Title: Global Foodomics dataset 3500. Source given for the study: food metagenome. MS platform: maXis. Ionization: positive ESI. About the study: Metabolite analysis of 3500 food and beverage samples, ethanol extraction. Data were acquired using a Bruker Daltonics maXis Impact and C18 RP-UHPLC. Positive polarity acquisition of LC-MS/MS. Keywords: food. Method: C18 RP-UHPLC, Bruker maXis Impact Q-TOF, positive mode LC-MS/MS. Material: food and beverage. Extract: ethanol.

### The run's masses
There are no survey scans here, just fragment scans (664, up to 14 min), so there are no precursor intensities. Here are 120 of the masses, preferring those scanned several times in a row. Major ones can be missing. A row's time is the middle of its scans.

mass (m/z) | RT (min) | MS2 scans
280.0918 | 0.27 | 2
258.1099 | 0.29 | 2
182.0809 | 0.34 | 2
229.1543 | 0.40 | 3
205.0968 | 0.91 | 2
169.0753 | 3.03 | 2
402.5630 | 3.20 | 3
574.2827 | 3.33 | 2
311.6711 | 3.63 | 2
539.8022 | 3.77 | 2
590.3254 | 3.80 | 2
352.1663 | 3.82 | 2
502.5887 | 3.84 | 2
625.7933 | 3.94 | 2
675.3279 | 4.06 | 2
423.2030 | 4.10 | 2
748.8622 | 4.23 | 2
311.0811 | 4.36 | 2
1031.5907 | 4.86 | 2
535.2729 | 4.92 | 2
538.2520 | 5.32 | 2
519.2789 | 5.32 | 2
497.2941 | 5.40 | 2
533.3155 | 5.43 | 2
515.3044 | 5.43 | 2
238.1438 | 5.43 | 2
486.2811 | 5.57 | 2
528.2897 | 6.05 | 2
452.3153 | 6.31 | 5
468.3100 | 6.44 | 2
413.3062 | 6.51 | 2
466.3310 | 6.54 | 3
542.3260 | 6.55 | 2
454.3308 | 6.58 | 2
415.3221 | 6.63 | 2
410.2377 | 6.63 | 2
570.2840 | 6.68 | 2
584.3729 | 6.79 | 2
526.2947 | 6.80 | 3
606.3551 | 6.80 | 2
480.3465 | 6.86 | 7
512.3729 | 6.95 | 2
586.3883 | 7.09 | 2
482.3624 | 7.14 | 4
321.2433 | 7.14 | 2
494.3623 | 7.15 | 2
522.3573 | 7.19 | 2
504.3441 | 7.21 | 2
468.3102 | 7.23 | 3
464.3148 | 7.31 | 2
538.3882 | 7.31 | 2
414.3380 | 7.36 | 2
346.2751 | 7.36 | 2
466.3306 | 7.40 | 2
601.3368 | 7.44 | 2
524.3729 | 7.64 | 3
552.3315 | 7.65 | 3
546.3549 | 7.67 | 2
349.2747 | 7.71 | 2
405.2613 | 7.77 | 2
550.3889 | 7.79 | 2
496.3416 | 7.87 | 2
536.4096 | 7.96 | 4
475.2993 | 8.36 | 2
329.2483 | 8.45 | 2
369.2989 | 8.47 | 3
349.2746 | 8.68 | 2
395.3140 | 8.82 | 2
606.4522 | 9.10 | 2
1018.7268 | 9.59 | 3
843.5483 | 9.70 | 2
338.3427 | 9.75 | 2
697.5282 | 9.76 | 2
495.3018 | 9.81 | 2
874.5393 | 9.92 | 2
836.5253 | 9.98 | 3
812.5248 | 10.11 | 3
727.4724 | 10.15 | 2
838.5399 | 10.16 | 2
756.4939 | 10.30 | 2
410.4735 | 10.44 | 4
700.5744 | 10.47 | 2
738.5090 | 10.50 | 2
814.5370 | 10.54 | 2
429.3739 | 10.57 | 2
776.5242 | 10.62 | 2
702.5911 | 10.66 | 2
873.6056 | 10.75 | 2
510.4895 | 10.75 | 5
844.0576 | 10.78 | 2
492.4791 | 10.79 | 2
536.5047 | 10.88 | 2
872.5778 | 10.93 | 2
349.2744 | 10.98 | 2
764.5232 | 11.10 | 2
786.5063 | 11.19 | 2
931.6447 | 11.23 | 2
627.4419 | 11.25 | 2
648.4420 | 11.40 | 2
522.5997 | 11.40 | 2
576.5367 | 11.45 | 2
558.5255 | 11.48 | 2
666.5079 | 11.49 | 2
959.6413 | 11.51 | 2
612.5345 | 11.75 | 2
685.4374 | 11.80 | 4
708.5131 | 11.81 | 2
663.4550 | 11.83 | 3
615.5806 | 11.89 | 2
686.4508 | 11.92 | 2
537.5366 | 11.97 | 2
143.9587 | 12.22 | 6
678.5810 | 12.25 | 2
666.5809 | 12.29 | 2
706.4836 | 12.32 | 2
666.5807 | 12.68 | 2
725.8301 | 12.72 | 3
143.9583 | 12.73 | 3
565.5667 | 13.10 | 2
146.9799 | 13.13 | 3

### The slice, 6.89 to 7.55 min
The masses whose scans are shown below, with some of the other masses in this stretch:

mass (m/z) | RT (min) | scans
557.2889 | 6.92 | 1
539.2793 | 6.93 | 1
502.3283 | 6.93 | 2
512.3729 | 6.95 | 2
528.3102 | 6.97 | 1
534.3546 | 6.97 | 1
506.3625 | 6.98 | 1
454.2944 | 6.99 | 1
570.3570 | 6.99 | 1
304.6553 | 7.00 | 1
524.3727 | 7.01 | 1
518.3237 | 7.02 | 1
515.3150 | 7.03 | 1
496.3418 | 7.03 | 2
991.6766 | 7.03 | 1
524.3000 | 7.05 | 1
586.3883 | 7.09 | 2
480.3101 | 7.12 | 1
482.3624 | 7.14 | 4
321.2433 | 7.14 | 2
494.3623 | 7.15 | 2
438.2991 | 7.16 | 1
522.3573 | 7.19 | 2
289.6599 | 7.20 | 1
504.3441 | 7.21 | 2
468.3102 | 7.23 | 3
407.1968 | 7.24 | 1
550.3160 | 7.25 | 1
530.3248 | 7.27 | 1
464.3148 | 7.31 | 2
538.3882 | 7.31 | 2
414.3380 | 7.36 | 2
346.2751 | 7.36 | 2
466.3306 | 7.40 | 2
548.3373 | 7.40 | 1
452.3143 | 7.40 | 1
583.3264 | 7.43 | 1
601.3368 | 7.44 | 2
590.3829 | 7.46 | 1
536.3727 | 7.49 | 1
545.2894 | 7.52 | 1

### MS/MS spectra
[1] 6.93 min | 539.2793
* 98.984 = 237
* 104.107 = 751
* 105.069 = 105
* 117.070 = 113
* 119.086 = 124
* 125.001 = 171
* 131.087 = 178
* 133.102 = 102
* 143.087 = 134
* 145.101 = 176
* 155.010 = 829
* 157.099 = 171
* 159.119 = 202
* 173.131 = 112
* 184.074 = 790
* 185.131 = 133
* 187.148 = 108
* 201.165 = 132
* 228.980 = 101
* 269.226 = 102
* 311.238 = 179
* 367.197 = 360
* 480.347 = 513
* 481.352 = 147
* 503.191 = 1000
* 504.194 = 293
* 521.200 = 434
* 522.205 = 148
Low-mass fragments fit 145.101 C11H13+, 133.102 C10H13+, 119.086 C9H11+, 117.070 C9H9+, 104.107 C5H14NO+. Commonly read as 104.107 (choline), though other structures fit.

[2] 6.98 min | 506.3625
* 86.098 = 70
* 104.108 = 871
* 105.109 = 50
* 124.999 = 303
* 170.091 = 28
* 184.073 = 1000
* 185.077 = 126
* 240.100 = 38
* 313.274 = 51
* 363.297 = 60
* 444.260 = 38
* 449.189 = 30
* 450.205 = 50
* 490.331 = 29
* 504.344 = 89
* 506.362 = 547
[M+H]+ of LPC O-18:2, C26H52NO6P.
Peaks: 506.362: precursor | 313.274: C19H37O3+ | 184.073: C5H15NO4P+ | 124.999: C2H6O4P+ | 104.108: C5H14NO+

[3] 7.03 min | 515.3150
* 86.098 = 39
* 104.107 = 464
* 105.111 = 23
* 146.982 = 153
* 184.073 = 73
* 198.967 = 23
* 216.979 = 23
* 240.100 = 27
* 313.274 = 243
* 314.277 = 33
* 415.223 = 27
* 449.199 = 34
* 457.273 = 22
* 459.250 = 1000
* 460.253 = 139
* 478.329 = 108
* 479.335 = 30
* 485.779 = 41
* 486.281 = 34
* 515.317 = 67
Precursor loses C4H8 to 459.250. Low-mass fragments fit 104.107 C5H14NO+. Commonly read as 104.107 (choline), though other structures fit.

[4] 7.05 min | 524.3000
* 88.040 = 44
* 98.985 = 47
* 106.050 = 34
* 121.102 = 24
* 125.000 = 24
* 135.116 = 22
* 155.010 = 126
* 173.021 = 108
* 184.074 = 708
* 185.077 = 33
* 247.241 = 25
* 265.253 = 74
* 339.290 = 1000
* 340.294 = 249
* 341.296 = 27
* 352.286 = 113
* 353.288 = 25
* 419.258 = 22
A weak lead: LPS 18:1, C24H46NO9P, [M+H]+.
Peaks: 352.286: C21H38NO3+ | 339.290: C21H39O3+ | 265.253: C18H33O+ | 184.074: C5H15NO4P+ | 173.021: C3H10O6P+ | 155.010: C3H8O5P+ | 98.985: H4O4P+ | 88.040: C3H6NO2+

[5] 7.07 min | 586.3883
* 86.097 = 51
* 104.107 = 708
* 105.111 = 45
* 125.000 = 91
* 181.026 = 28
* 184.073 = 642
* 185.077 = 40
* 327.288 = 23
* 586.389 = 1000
Level 3: LPC 23:4 | C31H56NO7P | [M+H]+.
Peaks: 586.389: precursor | 184.073: C5H15NO4P+ | 181.026: C5H10O5P+ | 125.000: C2H6O4P+ | 104.107: C5H14NO+ | 86.097: C5H12N+

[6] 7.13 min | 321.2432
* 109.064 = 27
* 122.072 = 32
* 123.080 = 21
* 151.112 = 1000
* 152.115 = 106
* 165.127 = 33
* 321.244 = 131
C20H33O3+; most likely C20H32O3 as [M+H]+. No structure assigned.
Peaks: 321.244: precursor | 151.112: C10H15O+
Chance of each structure for C20H32O3 [M+H]+: 11-(3,4-dimethyl-5-propylfuran-2-yl)undec-10-enoic acid, CCCc1oc(C=CCCCCCCCCC(=O)O)c(C)c1C (0.42) | none of these (0.58)

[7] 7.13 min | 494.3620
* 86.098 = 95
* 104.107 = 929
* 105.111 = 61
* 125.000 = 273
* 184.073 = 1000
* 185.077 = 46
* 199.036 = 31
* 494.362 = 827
[M+H]+ of LPC O-17:1, C25H52NO6P.
Peaks: 494.362: precursor | 184.073: C5H15NO4P+ | 125.000: C2H6O4P+ | 104.107: C5H14NO+

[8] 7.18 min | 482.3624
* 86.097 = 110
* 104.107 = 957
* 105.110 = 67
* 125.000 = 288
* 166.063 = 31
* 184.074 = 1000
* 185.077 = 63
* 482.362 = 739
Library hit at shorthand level: LPC O-16:0 | C24H52NO6P | [M+H]+. Belongs to ether lysophosphatidylcholine.
Peaks: 482.362: precursor | 184.074: C5H15NO4P+ | 166.063: C5H13NO3P+ | 125.000: C2H6O4P+ | 104.107: C5H14NO+ | 86.097: C5H12N+

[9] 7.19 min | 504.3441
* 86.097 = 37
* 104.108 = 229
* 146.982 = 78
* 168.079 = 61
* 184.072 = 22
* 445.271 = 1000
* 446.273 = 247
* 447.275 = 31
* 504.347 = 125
Appears at about the same time as scan 8, and the two masses fit one molecule, C24H52NO6P, as [M+H]+ there and [M+Na]+ here. A weak lead: LPC O-16:0, C24H52NO6P, [M+Na]+.
Peaks: 504.347: precursor | 445.271: C21H43NaO6P+ (loss of C3H9N) | 146.982: C2H5NaO4P+ | 104.108: C5H14NO+

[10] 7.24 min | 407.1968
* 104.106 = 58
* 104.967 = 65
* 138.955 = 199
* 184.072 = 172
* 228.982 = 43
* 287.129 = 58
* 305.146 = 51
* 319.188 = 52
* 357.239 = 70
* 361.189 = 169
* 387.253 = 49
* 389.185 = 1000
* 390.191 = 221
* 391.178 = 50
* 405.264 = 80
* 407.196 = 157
Formula candidates: C16H31N4O6S+, score 0.10. Precursor loses H2O to 389.185, CH2O2 to 361.189.

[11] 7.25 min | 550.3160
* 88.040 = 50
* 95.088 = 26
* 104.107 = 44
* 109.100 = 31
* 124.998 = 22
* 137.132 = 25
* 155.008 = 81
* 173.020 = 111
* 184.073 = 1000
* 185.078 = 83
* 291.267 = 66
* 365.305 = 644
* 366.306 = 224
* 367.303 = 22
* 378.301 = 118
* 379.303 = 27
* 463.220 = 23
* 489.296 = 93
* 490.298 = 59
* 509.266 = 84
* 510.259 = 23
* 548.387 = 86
A weak lead: LPS 20:2, C26H48NO9P, [M+H]+.
Peaks: 489.296: C25H46O7P+ (loss of CH3NO2) | 378.301: C23H40NO3+ | 365.305: C23H41O3+ | 291.267: C20H35O+ | 184.073: C5H15NO4P+ | 104.107: C5H14NO+ | 88.040: C3H6NO2+

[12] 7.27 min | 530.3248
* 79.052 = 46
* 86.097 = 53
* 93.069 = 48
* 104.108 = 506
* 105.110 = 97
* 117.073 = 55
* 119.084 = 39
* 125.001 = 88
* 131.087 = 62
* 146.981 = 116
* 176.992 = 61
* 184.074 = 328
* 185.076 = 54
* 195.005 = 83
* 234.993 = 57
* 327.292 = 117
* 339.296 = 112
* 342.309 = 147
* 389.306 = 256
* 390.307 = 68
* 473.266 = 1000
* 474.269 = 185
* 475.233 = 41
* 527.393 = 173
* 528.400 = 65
Composition C27H49NO7P+; not identified further. Class: Glycerophospholipids. A better scan would help confirm this.
Peaks: 473.266: C24H42O7P+ (loss of C3H7N) | 389.306: C25H41O3+ | 327.292: C23H37N+• | 195.005: C5H8O6P+ | 184.074: C5H15NO4P+ | 131.087: C10H11+ | 125.001: C2H6O4P+ | 104.108: C5H14NO+ | 93.069: C7H9+ | 86.097: C5H12N+

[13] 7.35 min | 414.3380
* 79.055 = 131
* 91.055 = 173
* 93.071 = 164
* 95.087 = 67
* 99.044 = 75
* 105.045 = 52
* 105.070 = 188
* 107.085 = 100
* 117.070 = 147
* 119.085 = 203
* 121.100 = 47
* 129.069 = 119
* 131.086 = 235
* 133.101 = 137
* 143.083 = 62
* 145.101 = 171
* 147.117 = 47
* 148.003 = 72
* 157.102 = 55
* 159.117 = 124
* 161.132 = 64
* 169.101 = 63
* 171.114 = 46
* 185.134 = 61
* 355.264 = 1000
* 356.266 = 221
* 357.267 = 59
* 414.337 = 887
Probably FA 22:6 ester of choline, C27H44NO2, as [M]+.
Peaks: 414.337: precursor | 355.264: C24H35O2+ (loss of C3H9N) | 169.101: C13H13+ | 161.132: C12H17+ | 159.117: C12H15+ | 157.102: C12H13+ | 147.117: C11H15+ | 145.101: C11H13+ | 133.101: C10H13+ | 131.086: C10H11+ | 129.069: C10H9+ | 119.085: C9H11+ | 117.070: C9H9+ | 107.085: C8H11+ | 105.070: C8H9+ | 99.044: C5H7O2+ | 93.071: C7H9+ | 91.055: C7H7+ | 79.055: C6H7+

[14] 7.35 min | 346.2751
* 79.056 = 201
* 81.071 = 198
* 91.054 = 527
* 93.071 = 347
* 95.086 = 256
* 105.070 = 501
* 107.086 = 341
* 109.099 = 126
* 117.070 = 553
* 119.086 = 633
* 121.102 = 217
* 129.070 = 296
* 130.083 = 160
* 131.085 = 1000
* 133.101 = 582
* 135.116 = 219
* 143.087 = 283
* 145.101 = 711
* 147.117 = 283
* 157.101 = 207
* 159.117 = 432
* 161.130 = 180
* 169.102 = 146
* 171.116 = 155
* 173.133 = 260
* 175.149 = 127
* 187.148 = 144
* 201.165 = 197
Composition C22H36NO2+; not identified further.
Peaks: 201.165: C15H21+ | 187.148: C14H19+ | 175.149: C13H19+ | 173.133: C13H17+ | 171.116: C13H15+ | 159.117: C12H15+ | 157.101: C12H13+ | 147.117: C11H15+ | 145.101: C11H13+ | 135.116: C10H15+ | 133.101: C10H13+ | 131.085: C10H11+ | 129.070: C10H9+ | 121.102: C9H13+ | 119.086: C9H11+ | 117.070: C9H9+ | 107.086: C8H11+ | 105.070: C8H9+ | 95.086: C7H11+ | 93.071: C7H9+ | 91.054: C7H7+

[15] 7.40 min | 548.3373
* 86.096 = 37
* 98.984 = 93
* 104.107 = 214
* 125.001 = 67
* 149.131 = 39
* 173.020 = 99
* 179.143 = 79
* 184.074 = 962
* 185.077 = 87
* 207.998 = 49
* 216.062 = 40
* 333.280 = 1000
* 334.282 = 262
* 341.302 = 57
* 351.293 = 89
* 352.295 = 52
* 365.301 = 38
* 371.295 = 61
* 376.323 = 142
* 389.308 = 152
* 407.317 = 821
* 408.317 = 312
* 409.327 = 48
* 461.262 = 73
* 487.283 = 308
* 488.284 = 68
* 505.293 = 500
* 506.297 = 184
Best ion formula, uncertain: C27H51NO8P+. Class: Glycerophospholipids.
Peaks: 505.293: C25H46O8P+ (loss of C2H5N) | 487.283: C25H44O7P+ (loss of C2H7NO) | 407.317: C25H43O4+ | 389.308: C25H41O3+ | 376.323: C24H42NO2+ | 371.295: C25H39O2+ | 333.280: C22H37O2+ | 216.062: C5H15NO6P+ | 184.074: C5H15NO4P+ | 179.143: C12H19O+ | 173.020: C3H10O6P+ | 104.107: C5H14NO+ | 98.984: H4O4P+

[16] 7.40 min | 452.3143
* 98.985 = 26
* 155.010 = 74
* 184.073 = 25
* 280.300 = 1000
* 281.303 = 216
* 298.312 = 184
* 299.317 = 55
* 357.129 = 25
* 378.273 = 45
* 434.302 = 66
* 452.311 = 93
A weak lead: LPE O-17:1, C22H46NO6P, [M+H]+.
Peaks: 452.311: precursor | 434.302: C22H45NO5P+ (loss of H2O) | 298.312: C19H40NO+ | 280.300: C19H38N+ | 155.010: C3H8O5P+

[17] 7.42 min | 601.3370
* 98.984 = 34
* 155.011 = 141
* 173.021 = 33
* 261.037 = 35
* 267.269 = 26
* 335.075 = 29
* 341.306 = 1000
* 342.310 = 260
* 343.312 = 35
Probably LPI 18:0, C27H53O12P, as [M+H]+.
Peaks: 341.306: C21H41O3+ | 155.011: C3H8O5P+

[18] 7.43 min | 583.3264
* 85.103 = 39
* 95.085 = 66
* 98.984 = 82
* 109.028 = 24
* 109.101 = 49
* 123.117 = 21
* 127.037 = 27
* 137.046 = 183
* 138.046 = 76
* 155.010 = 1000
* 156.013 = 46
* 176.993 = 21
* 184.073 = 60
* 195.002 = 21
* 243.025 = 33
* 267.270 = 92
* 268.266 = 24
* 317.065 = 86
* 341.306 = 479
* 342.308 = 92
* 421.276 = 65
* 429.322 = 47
Probably LPI 18:0, C27H53O12P, as [M+H-H2O]+.
Peaks: 429.322: C24H45O6+ | 341.306: C21H41O3+ | 267.270: C18H35O+ | 155.010: C3H8O5P+ | 109.101: C8H13+ | 98.984: H4O4P+ | 95.085: C7H11+

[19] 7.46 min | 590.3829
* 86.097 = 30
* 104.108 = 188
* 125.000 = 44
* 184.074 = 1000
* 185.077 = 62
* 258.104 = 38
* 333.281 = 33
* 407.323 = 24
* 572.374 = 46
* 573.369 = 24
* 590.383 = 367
C30H57NO8P+; most likely C30H56NO8P as [M+H]+. No structure assigned. Class: Glycerophospholipids.
Peaks: 590.383: precursor | 572.374: C30H55NO7P+ (loss of H2O) | 184.074: C5H15NO4P+ | 125.000: C2H6O4P+ | 104.108: C5H14NO+
Chance of each structure for C30H56NO8P [M+H]+: CCCCCc1oc(CCCCCCCCCCC(=O)OCC(O)COP(=O)([O-])OCC[N+](C)(C)C)c(C)c1C (in silico) (0.13) | CCCCCc1oc(CCCCCCCCCCC(=O)OC(CO)COP(=O)([O-])OCC[N+](C)(C)C)c(C)c1C (in silico) (0.07) | none of these (0.80)

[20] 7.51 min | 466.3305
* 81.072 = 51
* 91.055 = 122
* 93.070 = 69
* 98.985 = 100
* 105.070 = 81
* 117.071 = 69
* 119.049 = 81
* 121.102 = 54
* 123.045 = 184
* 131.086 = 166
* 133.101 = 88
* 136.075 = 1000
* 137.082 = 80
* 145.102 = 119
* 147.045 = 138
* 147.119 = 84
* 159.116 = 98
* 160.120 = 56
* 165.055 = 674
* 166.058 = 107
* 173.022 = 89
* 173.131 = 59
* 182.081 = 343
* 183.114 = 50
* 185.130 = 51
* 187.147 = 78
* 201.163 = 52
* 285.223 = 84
C23H49NO6P+; most likely C23H48NO6P as [M+H]+. No structure assigned. A better scan would help confirm this.
Peaks: 285.223: C20H29O+ | 201.163: C15H21+ | 187.147: C14H19+ | 183.114: C7H20O3P+ | 182.081: C9H12NO3+ | 173.022: C3H10O6P+ | 165.055: C9H9O3+ | 159.116: C12H15+ | 147.045: C9H7O2+ | 145.102: C11H13+ | 136.075: C8H10NO+ | 133.101: C10H13+ | 131.086: C10H11+ | 123.045: C7H7O2+ | 121.102: C9H13+ | 119.049: C8H7O+ | 117.071: C9H9+ | 105.070: C8H9+ | 98.985: H4O4P+ | 93.070: C7H9+ | 91.055: C7H7+
Chance of each structure for C23H48NO6P [M+H]+: CCCCCCCCC=CCCCCCCCCNCCOP(=O)(O)OCC(O)CO (in silico) (0.07) | none of these (0.93)

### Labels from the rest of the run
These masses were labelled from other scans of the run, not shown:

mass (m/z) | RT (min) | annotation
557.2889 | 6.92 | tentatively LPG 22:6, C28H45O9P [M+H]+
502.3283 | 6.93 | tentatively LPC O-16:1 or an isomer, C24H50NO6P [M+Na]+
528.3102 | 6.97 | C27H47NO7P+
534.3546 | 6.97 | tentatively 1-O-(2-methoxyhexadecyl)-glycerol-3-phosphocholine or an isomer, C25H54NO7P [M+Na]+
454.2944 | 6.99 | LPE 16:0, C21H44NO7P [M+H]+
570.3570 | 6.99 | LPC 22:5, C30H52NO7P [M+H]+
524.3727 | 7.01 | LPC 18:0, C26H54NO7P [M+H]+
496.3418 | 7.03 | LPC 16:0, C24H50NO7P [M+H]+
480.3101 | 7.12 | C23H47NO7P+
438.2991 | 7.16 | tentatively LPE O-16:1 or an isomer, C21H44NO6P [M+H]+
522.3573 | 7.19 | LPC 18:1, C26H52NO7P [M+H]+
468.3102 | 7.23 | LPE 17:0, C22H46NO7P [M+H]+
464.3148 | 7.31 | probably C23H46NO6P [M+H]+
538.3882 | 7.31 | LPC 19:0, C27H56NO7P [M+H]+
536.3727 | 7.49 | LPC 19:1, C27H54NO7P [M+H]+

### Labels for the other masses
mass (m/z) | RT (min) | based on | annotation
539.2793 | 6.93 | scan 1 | unlabelled
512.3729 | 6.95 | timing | probably [M+H]+ of the molecule that gives 534.3546 (C25H54NO7P)
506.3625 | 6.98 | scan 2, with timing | LPC O-18:2, C26H52NO6P [M+H]+, though it may just be [M+H-H2O]+ of the molecule that gives 524.3727 (LPC 18:0)
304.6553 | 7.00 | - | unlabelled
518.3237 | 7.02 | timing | probably [M+Na]+ of the molecule that gives 496.3418 (LPC 16:0)
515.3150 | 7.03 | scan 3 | unlabelled
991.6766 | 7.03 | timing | probably [2M+H]+ of the molecule that gives 496.3418 (LPC 16:0)
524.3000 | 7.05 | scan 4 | tentatively LPS 18:1, C24H46NO9P [M+H]+
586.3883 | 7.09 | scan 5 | LPC 23:4, C31H56NO7P [M+H]+
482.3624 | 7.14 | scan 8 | putatively LPC O-16:0, C24H52NO6P [M+H]+
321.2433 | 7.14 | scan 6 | probably C20H32O3 [M+H]+
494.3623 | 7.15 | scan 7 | LPC O-17:1, C25H52NO6P [M+H]+
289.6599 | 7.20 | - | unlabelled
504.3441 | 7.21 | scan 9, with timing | probably [M+Na]+ of the molecule that gives 482.3624 (putatively LPC O-16:0)
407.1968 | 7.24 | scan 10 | unlabelled
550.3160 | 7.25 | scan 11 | tentatively LPS 20:2, C26H48NO9P [M+H]+
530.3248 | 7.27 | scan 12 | probably C27H49NO7P+
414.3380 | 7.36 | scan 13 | likely FA 22:6 ester of choline, C27H44NO2 [M]+
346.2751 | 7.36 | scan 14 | C22H36NO2+
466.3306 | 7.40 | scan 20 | probably C23H48NO6P [M+H]+
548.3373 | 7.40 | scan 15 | tentatively C27H51NO8P+
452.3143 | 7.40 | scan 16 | tentatively LPE O-17:1, C22H46NO6P [M+H]+
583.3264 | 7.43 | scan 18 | likely LPI 18:0, C27H53O12P [M+H-H2O]+
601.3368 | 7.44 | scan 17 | likely LPI 18:0, C27H53O12P [M+H]+
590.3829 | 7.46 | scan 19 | probably C30H56NO8P [M+H]+
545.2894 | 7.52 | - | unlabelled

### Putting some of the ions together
- At 6.97 min, 2 masses probably come from one molecule, tentatively 1-O-(2-methoxyhexadecyl)-glycerol-3-phosphocholine or an isomer (C25H54NO7P): 534.3546 [M+Na]+ and 512.3729 [M+H]+.
- At 7.03 min, 3 masses probably come from one molecule, LPC 16:0 (C24H50NO7P): 496.3418 [M+H]+, 518.3237 [M+Na]+ and 991.6766 [2M+H]+.
- At 7.14 min, 2 masses probably come from one molecule, putatively LPC O-16:0 (C24H52NO6P): 482.3624 [M+H]+ and 504.3441 [M+Na]+.